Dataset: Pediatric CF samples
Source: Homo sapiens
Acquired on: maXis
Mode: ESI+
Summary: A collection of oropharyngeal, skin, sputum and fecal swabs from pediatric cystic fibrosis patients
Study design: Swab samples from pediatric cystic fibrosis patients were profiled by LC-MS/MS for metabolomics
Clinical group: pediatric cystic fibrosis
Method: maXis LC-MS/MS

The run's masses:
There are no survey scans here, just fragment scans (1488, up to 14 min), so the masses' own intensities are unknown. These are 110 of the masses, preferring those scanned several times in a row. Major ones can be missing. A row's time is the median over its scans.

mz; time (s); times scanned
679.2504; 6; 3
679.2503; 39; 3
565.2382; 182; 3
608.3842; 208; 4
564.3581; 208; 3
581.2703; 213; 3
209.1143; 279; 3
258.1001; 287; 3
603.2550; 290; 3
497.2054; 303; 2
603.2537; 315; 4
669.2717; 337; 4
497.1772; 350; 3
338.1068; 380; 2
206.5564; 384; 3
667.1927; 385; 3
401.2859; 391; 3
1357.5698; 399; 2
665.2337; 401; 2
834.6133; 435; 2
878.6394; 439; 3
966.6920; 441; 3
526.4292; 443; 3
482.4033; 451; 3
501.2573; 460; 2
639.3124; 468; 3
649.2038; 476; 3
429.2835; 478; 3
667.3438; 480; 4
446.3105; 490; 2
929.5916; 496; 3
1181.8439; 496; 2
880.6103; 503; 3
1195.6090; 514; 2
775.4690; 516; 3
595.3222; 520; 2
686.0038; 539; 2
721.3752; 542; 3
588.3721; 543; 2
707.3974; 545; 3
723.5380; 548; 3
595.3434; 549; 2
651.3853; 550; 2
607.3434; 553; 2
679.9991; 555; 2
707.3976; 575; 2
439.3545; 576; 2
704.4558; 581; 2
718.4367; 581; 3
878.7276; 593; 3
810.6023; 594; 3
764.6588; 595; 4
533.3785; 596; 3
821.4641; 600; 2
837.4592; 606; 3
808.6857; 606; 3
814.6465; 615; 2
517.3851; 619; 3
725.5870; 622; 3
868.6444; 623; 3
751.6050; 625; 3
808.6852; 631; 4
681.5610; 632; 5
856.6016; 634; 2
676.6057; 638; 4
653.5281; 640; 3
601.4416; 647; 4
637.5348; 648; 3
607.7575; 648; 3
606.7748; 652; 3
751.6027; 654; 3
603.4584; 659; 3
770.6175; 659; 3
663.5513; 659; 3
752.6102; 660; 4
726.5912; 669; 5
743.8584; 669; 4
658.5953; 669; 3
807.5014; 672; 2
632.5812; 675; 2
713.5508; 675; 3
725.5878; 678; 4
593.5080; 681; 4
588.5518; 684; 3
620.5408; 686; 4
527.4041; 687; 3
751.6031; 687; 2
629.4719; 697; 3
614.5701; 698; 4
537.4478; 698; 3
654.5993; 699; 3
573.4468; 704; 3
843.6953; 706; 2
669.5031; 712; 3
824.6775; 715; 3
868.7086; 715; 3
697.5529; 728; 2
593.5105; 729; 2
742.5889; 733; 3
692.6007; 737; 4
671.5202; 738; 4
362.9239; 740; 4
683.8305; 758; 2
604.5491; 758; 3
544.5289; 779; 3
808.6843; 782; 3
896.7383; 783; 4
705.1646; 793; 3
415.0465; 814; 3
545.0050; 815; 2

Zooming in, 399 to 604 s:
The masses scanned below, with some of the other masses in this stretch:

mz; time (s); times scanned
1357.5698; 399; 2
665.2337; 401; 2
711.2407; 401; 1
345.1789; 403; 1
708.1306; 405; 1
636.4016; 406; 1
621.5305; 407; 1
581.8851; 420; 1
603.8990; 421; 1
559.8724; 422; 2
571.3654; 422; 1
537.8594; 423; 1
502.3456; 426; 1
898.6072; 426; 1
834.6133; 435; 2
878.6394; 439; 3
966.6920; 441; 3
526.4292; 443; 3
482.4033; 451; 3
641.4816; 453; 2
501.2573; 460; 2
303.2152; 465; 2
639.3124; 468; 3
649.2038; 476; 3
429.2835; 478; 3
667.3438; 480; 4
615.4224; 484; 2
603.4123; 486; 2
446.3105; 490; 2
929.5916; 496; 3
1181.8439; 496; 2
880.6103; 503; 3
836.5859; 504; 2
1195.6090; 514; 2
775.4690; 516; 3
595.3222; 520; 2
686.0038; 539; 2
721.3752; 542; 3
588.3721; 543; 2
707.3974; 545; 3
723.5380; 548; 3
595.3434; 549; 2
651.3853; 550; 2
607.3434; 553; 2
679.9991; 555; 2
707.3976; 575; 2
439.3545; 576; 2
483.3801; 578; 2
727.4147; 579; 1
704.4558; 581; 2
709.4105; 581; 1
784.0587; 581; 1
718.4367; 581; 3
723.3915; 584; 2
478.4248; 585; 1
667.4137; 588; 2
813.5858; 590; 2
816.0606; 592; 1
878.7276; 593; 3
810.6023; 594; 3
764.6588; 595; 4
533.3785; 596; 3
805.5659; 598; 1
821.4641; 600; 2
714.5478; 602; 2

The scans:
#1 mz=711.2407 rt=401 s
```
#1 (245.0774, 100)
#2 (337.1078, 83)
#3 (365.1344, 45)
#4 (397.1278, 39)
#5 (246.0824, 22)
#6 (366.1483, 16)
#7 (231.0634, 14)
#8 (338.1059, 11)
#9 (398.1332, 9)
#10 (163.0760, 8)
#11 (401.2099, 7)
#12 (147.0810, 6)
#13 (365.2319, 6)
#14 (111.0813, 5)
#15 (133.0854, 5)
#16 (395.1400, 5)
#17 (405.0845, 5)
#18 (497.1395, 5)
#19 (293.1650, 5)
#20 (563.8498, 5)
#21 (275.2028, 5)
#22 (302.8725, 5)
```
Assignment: Tentative composition C38H40NaO12+. A better scan would help confirm this. (p = 0.75).
Peak assignments:
133.0854 C6H13O3+
147.0810 C10H11O+
231.0634 C13H11O4+
245.0774 C12H14NaO4+
365.1344 C20H22NaO5+
395.1400 C28H20NaO+
397.1278 C22H21O7+
401.2099 C27H29O3+
497.1395 C24H26NaO10+

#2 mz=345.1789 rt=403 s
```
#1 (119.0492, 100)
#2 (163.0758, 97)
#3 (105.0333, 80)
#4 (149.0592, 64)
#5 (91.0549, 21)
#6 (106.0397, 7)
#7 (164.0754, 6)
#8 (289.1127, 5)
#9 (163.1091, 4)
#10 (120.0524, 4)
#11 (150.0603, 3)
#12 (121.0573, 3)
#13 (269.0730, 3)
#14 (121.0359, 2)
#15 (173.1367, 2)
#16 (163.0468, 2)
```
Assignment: C15H31NaO5P+; most likely C15H31O5P as [M+Na]+. No structure assigned. Another ion of the same compound would help confirm this. (p = 0.73).
Peak assignments:
91.0549 C7H7+
105.0333 C7H5O+
119.0492 C8H7O+
149.0592 C9H9O2+
163.0758 C10H11O2+
163.1091 C9H16NaO+

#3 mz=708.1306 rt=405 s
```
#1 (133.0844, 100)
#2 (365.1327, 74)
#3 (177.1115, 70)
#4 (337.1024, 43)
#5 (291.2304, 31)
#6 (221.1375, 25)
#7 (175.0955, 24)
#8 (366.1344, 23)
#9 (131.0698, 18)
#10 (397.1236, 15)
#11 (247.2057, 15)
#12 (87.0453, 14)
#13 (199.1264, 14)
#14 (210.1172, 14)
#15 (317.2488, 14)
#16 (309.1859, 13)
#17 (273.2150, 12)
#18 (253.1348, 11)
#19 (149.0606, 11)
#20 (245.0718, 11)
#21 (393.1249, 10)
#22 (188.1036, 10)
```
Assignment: Small ions: 131.0698 C6H11O3+.

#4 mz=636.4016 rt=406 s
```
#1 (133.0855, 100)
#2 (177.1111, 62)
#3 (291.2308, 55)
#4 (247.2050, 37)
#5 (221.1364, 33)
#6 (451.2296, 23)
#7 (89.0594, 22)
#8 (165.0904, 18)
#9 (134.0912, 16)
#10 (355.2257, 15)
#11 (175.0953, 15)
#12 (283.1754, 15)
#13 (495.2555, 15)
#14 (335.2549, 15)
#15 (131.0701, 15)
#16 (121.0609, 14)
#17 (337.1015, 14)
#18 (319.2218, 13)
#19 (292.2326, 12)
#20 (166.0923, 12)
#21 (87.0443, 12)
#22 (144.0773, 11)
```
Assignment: Small ions: 133.0855 C6H13O3+, 131.0701 C6H11O3+, 89.0594 C4H9O2+, 87.0443 C4H7O2+. Possible markers: 133.0855 (polyethylene glycol unit), 89.0594 (polyethylene glycol unit).

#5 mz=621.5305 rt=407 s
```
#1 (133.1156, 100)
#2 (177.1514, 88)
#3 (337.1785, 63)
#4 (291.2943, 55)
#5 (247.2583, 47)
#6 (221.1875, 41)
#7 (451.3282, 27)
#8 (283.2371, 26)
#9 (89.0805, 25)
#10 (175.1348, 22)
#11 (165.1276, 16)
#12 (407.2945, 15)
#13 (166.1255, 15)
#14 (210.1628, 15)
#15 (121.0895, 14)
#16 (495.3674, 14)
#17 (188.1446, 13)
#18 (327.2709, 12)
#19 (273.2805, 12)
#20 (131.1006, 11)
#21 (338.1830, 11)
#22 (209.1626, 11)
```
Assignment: Small ions: 165.1276 C11H17O+.

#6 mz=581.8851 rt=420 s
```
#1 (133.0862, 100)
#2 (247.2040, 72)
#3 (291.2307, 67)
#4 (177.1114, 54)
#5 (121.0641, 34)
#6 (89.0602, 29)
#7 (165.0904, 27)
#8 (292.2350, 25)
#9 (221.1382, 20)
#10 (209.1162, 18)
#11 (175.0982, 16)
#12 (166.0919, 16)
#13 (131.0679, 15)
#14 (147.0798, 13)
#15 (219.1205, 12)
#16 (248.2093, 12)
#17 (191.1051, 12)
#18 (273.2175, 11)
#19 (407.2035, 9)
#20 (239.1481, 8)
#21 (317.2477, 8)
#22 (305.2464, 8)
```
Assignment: Small ions: 133.0862 C6H13O3+, 89.0602 C4H9O2+. Possible markers: 133.0862 (polyethylene glycol unit), 89.0602 (polyethylene glycol unit).

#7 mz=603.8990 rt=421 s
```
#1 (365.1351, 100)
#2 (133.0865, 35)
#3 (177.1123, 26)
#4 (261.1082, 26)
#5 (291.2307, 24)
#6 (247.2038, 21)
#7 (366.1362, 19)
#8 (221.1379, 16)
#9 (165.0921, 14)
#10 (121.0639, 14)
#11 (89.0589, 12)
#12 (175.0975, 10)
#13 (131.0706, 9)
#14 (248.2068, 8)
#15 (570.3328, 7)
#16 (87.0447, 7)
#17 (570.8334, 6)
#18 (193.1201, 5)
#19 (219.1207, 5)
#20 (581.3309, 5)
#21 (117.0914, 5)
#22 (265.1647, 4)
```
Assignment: Small ions: 131.0706 C6H11O3+, 89.0589 C4H9O2+.

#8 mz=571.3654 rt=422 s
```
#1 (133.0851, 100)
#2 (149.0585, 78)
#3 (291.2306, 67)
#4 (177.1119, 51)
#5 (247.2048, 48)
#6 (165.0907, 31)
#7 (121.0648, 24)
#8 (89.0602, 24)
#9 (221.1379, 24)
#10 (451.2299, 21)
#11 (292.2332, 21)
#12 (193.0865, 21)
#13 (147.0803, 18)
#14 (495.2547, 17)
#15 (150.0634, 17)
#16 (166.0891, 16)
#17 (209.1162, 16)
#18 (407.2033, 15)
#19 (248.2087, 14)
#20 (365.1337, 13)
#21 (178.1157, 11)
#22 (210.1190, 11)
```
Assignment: Small ions: 121.0648 C8H9O+, 89.0602 C4H9O2+. Possible markers: 89.0602 (polyethylene glycol unit).

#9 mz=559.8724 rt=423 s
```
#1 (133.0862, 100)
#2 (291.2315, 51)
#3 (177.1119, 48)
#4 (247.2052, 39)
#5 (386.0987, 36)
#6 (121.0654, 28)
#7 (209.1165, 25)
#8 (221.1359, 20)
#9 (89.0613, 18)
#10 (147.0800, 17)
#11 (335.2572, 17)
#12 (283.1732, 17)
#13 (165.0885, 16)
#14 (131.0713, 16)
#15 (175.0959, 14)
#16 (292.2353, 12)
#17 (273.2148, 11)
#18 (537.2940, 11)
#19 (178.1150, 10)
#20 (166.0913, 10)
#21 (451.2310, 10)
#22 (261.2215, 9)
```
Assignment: Small ions: 133.0862 C6H13O3+. Possible markers: 133.0862 (polyethylene glycol unit).

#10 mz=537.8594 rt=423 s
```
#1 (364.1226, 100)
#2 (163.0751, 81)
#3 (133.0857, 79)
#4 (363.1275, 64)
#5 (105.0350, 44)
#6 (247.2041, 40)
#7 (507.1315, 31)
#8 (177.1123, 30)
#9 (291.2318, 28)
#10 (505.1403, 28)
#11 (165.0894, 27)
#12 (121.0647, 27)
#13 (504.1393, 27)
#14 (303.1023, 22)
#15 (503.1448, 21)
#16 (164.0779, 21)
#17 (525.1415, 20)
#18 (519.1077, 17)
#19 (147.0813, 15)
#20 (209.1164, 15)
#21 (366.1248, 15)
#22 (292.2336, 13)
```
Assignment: Small ions: 133.0857 C6H13O3+, 121.0647 C8H9O+. Possible markers: 133.0857 (polyethylene glycol unit).

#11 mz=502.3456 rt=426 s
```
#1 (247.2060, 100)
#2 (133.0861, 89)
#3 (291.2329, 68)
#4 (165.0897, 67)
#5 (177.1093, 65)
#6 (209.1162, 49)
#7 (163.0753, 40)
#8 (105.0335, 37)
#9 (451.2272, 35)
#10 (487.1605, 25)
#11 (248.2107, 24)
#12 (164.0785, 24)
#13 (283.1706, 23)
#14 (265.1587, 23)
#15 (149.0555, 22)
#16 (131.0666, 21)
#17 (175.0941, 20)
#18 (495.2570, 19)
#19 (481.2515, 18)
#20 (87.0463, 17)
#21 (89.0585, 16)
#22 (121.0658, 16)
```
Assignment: Small ions: 133.0861 C6H13O3+. Possible markers: 133.0861 (polyethylene glycol unit).

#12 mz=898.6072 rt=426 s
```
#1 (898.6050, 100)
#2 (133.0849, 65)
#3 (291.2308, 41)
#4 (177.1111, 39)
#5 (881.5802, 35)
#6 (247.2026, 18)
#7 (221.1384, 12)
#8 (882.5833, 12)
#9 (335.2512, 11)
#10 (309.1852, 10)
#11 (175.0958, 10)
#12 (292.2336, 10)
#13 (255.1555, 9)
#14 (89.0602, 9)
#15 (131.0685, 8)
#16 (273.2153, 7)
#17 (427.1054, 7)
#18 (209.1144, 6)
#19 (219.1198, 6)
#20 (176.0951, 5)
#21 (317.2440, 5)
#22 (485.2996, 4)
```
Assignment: [M+NH4]+ of C45H84O16; best candidate, uncertain: CCCCCCCCCc1ccc(OCCOCCOCCOCCOCCOCCOCCOCCOCCOCCOCCOCCOCCOCCOCCO)cc1. A better scan would help confirm this. (p = 0.62).
Possible structures for C45H84O16 [M+NH4]+ (probability):
CCCCCCCCCc1ccc(OCCOCCOCCOCCOCCOCCOCCOCCOCCOCCOCCOCCOCCOCCOCCO)cc1, p=62%
other, p=38%
Peak assignments:
89.0602 C4H9O2+
133.0849 C6H13O3+
175.0958 C8H15O4+
177.1111 C8H17O4+
221.1384 C10H21O5+
291.2308 C19H31O2+
309.1852 C21H25O2+
427.1054 C15H23O14+
881.5802 C45H85O16+ (NH3 lost)
898.6050 C45H88NO16+ precursor

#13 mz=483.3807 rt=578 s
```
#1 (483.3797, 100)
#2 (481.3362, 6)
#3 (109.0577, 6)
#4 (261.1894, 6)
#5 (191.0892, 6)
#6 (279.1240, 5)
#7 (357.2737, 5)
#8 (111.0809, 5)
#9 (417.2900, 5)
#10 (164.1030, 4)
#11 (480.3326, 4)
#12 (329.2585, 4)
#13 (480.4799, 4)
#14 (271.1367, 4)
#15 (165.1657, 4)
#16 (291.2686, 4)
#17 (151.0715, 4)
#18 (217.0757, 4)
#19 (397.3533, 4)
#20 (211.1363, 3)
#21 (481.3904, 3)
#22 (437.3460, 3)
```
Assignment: Tentative composition C30H52NaO3+. A better scan would help confirm this.

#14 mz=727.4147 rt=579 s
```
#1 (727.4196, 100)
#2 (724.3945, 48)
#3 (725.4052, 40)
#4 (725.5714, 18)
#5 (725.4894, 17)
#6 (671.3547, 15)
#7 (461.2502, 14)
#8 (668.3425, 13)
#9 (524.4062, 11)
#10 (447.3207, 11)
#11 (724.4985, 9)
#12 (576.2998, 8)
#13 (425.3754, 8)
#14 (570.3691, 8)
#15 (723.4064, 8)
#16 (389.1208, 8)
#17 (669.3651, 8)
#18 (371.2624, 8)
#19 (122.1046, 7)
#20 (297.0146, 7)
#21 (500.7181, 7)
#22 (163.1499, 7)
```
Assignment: Precursor loses C4H8 to 671.3547, C3H9N to 668.3425.

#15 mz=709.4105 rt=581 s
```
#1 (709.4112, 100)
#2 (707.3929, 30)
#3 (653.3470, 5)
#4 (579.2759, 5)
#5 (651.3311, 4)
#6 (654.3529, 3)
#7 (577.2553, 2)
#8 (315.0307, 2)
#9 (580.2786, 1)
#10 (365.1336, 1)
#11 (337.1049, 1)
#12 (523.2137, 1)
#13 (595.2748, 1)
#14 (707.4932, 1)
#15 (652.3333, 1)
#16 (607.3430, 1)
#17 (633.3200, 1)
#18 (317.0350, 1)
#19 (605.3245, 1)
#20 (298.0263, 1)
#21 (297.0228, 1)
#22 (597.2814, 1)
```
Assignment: Precursor loses C4H8 to 653.3470. Ranked ion formulas (unconfirmed): C33H61N2O14+ 0.09.

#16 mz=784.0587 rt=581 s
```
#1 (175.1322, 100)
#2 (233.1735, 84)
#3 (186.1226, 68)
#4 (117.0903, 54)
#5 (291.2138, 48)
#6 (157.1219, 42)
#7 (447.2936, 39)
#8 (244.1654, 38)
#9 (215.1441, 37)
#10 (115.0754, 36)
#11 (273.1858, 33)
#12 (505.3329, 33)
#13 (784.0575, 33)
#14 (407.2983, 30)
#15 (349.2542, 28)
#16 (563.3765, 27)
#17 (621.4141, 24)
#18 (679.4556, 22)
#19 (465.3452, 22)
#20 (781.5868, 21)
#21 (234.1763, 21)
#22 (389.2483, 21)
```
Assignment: Small ions: 157.1219 C9H17O2+, 115.0754 C6H11O2+.

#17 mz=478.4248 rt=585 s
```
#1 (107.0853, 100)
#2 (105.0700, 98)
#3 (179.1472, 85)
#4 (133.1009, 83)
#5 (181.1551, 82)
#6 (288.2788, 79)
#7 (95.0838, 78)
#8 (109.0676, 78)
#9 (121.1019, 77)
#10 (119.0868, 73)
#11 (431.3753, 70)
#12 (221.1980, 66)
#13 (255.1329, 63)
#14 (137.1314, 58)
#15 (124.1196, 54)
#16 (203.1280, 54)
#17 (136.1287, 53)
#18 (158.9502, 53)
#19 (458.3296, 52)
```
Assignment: Tentative composition C30H56NO3+.

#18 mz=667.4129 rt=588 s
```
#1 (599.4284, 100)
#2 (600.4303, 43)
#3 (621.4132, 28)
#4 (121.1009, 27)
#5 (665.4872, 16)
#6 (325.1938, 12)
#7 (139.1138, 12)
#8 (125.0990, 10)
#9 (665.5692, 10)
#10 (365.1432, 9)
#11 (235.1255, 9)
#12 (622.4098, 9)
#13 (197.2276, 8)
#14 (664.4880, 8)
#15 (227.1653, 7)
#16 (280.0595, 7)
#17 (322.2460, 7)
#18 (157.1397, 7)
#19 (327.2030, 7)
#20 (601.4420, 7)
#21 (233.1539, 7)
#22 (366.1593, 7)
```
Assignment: Tentative composition C38H60NaO8+. A better scan would help confirm this. (p = 0.60).
Peak assignments:
121.1009 C9H13+
233.1539 C15H21O2+
325.1938 C25H25+
621.4132 C37H58NaO6+ (CH2O2 lost)

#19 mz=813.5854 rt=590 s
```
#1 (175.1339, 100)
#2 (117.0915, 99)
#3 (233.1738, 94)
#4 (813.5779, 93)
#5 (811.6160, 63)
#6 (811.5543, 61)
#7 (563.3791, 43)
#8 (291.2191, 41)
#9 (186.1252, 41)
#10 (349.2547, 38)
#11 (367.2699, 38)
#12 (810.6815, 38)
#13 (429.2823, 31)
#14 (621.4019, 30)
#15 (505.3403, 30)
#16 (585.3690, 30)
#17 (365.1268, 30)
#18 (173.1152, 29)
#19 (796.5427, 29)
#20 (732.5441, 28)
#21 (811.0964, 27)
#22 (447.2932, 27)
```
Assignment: Small ions: 117.0915 C6H13O2+.

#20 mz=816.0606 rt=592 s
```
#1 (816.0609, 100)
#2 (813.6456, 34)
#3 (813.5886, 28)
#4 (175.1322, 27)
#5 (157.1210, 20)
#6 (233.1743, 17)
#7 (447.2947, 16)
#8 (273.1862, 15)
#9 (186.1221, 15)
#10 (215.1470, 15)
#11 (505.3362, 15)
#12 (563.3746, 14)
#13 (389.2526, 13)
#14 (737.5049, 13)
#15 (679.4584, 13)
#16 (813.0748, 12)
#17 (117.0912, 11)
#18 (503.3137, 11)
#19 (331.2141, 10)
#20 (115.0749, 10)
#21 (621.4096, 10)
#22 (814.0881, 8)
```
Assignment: Small ions: 117.0912 C6H13O2+.

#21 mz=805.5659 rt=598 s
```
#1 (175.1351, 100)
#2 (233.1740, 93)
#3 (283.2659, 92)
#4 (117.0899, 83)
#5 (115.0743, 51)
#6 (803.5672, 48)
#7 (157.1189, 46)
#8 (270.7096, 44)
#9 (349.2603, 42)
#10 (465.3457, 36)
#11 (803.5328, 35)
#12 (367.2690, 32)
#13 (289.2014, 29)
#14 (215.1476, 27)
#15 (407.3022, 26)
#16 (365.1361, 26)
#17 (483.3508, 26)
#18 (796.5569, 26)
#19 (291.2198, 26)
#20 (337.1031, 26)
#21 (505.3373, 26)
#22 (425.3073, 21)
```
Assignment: No confident match or formula.

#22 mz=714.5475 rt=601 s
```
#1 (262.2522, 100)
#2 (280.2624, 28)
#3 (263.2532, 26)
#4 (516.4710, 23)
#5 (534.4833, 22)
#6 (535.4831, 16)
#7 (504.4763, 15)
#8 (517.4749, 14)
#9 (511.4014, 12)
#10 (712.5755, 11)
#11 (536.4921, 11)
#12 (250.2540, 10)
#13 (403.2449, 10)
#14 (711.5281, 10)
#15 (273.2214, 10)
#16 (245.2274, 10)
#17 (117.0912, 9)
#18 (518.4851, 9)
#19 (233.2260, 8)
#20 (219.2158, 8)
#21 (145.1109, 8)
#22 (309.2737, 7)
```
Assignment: Probably HexCer 34:2;O3, C40H75NO9, as [M+H]+. (p = 0.74).
Peak assignments:
117.0912 C6H13O2+
233.2260 C17H29+
262.2522 C18H32N+
273.2214 C19H29O+
280.2624 C18H34NO+
504.4763 C33H62NO2+
517.4749 C38H61+
535.4831 C38H63O+
536.4921 C38H64O+•

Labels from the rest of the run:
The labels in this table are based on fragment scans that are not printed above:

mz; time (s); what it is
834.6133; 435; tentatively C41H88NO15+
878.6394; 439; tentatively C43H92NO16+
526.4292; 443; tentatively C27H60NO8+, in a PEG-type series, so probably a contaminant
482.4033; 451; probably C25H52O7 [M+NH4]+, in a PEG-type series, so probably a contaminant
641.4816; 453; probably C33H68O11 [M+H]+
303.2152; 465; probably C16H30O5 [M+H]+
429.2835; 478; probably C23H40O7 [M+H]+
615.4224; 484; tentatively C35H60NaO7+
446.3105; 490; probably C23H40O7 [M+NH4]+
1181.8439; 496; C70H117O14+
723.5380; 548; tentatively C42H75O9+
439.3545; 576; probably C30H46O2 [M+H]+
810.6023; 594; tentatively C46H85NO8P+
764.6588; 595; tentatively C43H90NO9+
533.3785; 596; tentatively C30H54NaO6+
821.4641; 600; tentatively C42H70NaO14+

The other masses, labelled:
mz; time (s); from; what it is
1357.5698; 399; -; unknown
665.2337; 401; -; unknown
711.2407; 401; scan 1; tentatively C38H40NaO12+
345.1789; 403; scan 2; probably C15H31O5P [M+Na]+
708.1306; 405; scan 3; unknown
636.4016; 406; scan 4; unknown
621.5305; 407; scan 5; unknown
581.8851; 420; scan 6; unknown
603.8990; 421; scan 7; unknown
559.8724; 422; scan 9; unknown
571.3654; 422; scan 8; unknown
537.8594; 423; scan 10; unknown
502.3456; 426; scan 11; unknown
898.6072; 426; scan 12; tentatively CCCCCCCCCc1ccc(OCCOCCOCCOCCOCCOCCOCCOCCOCCOCCOCCOCCOCCOCCOCCO)cc1, C45H84O16 [M+NH4]+, usually a lab contaminant
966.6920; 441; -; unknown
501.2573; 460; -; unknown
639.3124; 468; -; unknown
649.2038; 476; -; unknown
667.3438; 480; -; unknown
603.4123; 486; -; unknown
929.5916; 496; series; probably an ethoxylated polymer, in a series 44.026 Da apart in neutral mass
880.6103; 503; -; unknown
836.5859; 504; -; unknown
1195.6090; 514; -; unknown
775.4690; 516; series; probably an ethoxylated polymer, in a series 44.026 Da apart in neutral mass
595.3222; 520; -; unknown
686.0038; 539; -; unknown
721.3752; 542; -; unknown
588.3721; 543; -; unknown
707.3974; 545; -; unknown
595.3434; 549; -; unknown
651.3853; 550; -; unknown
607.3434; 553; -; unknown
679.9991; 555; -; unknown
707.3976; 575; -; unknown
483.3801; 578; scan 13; tentatively C30H52NaO3+
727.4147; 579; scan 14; unknown
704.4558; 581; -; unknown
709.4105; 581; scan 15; unknown
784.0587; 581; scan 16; unknown
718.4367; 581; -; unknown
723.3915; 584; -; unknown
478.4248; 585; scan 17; tentatively C30H56NO3+
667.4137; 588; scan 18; tentatively C38H60NaO8+
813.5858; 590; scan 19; unknown
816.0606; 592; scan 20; unknown
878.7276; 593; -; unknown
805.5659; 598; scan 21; unknown
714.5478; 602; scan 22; likely HexCer 34:2;O3, C40H75NO9 [M+H]+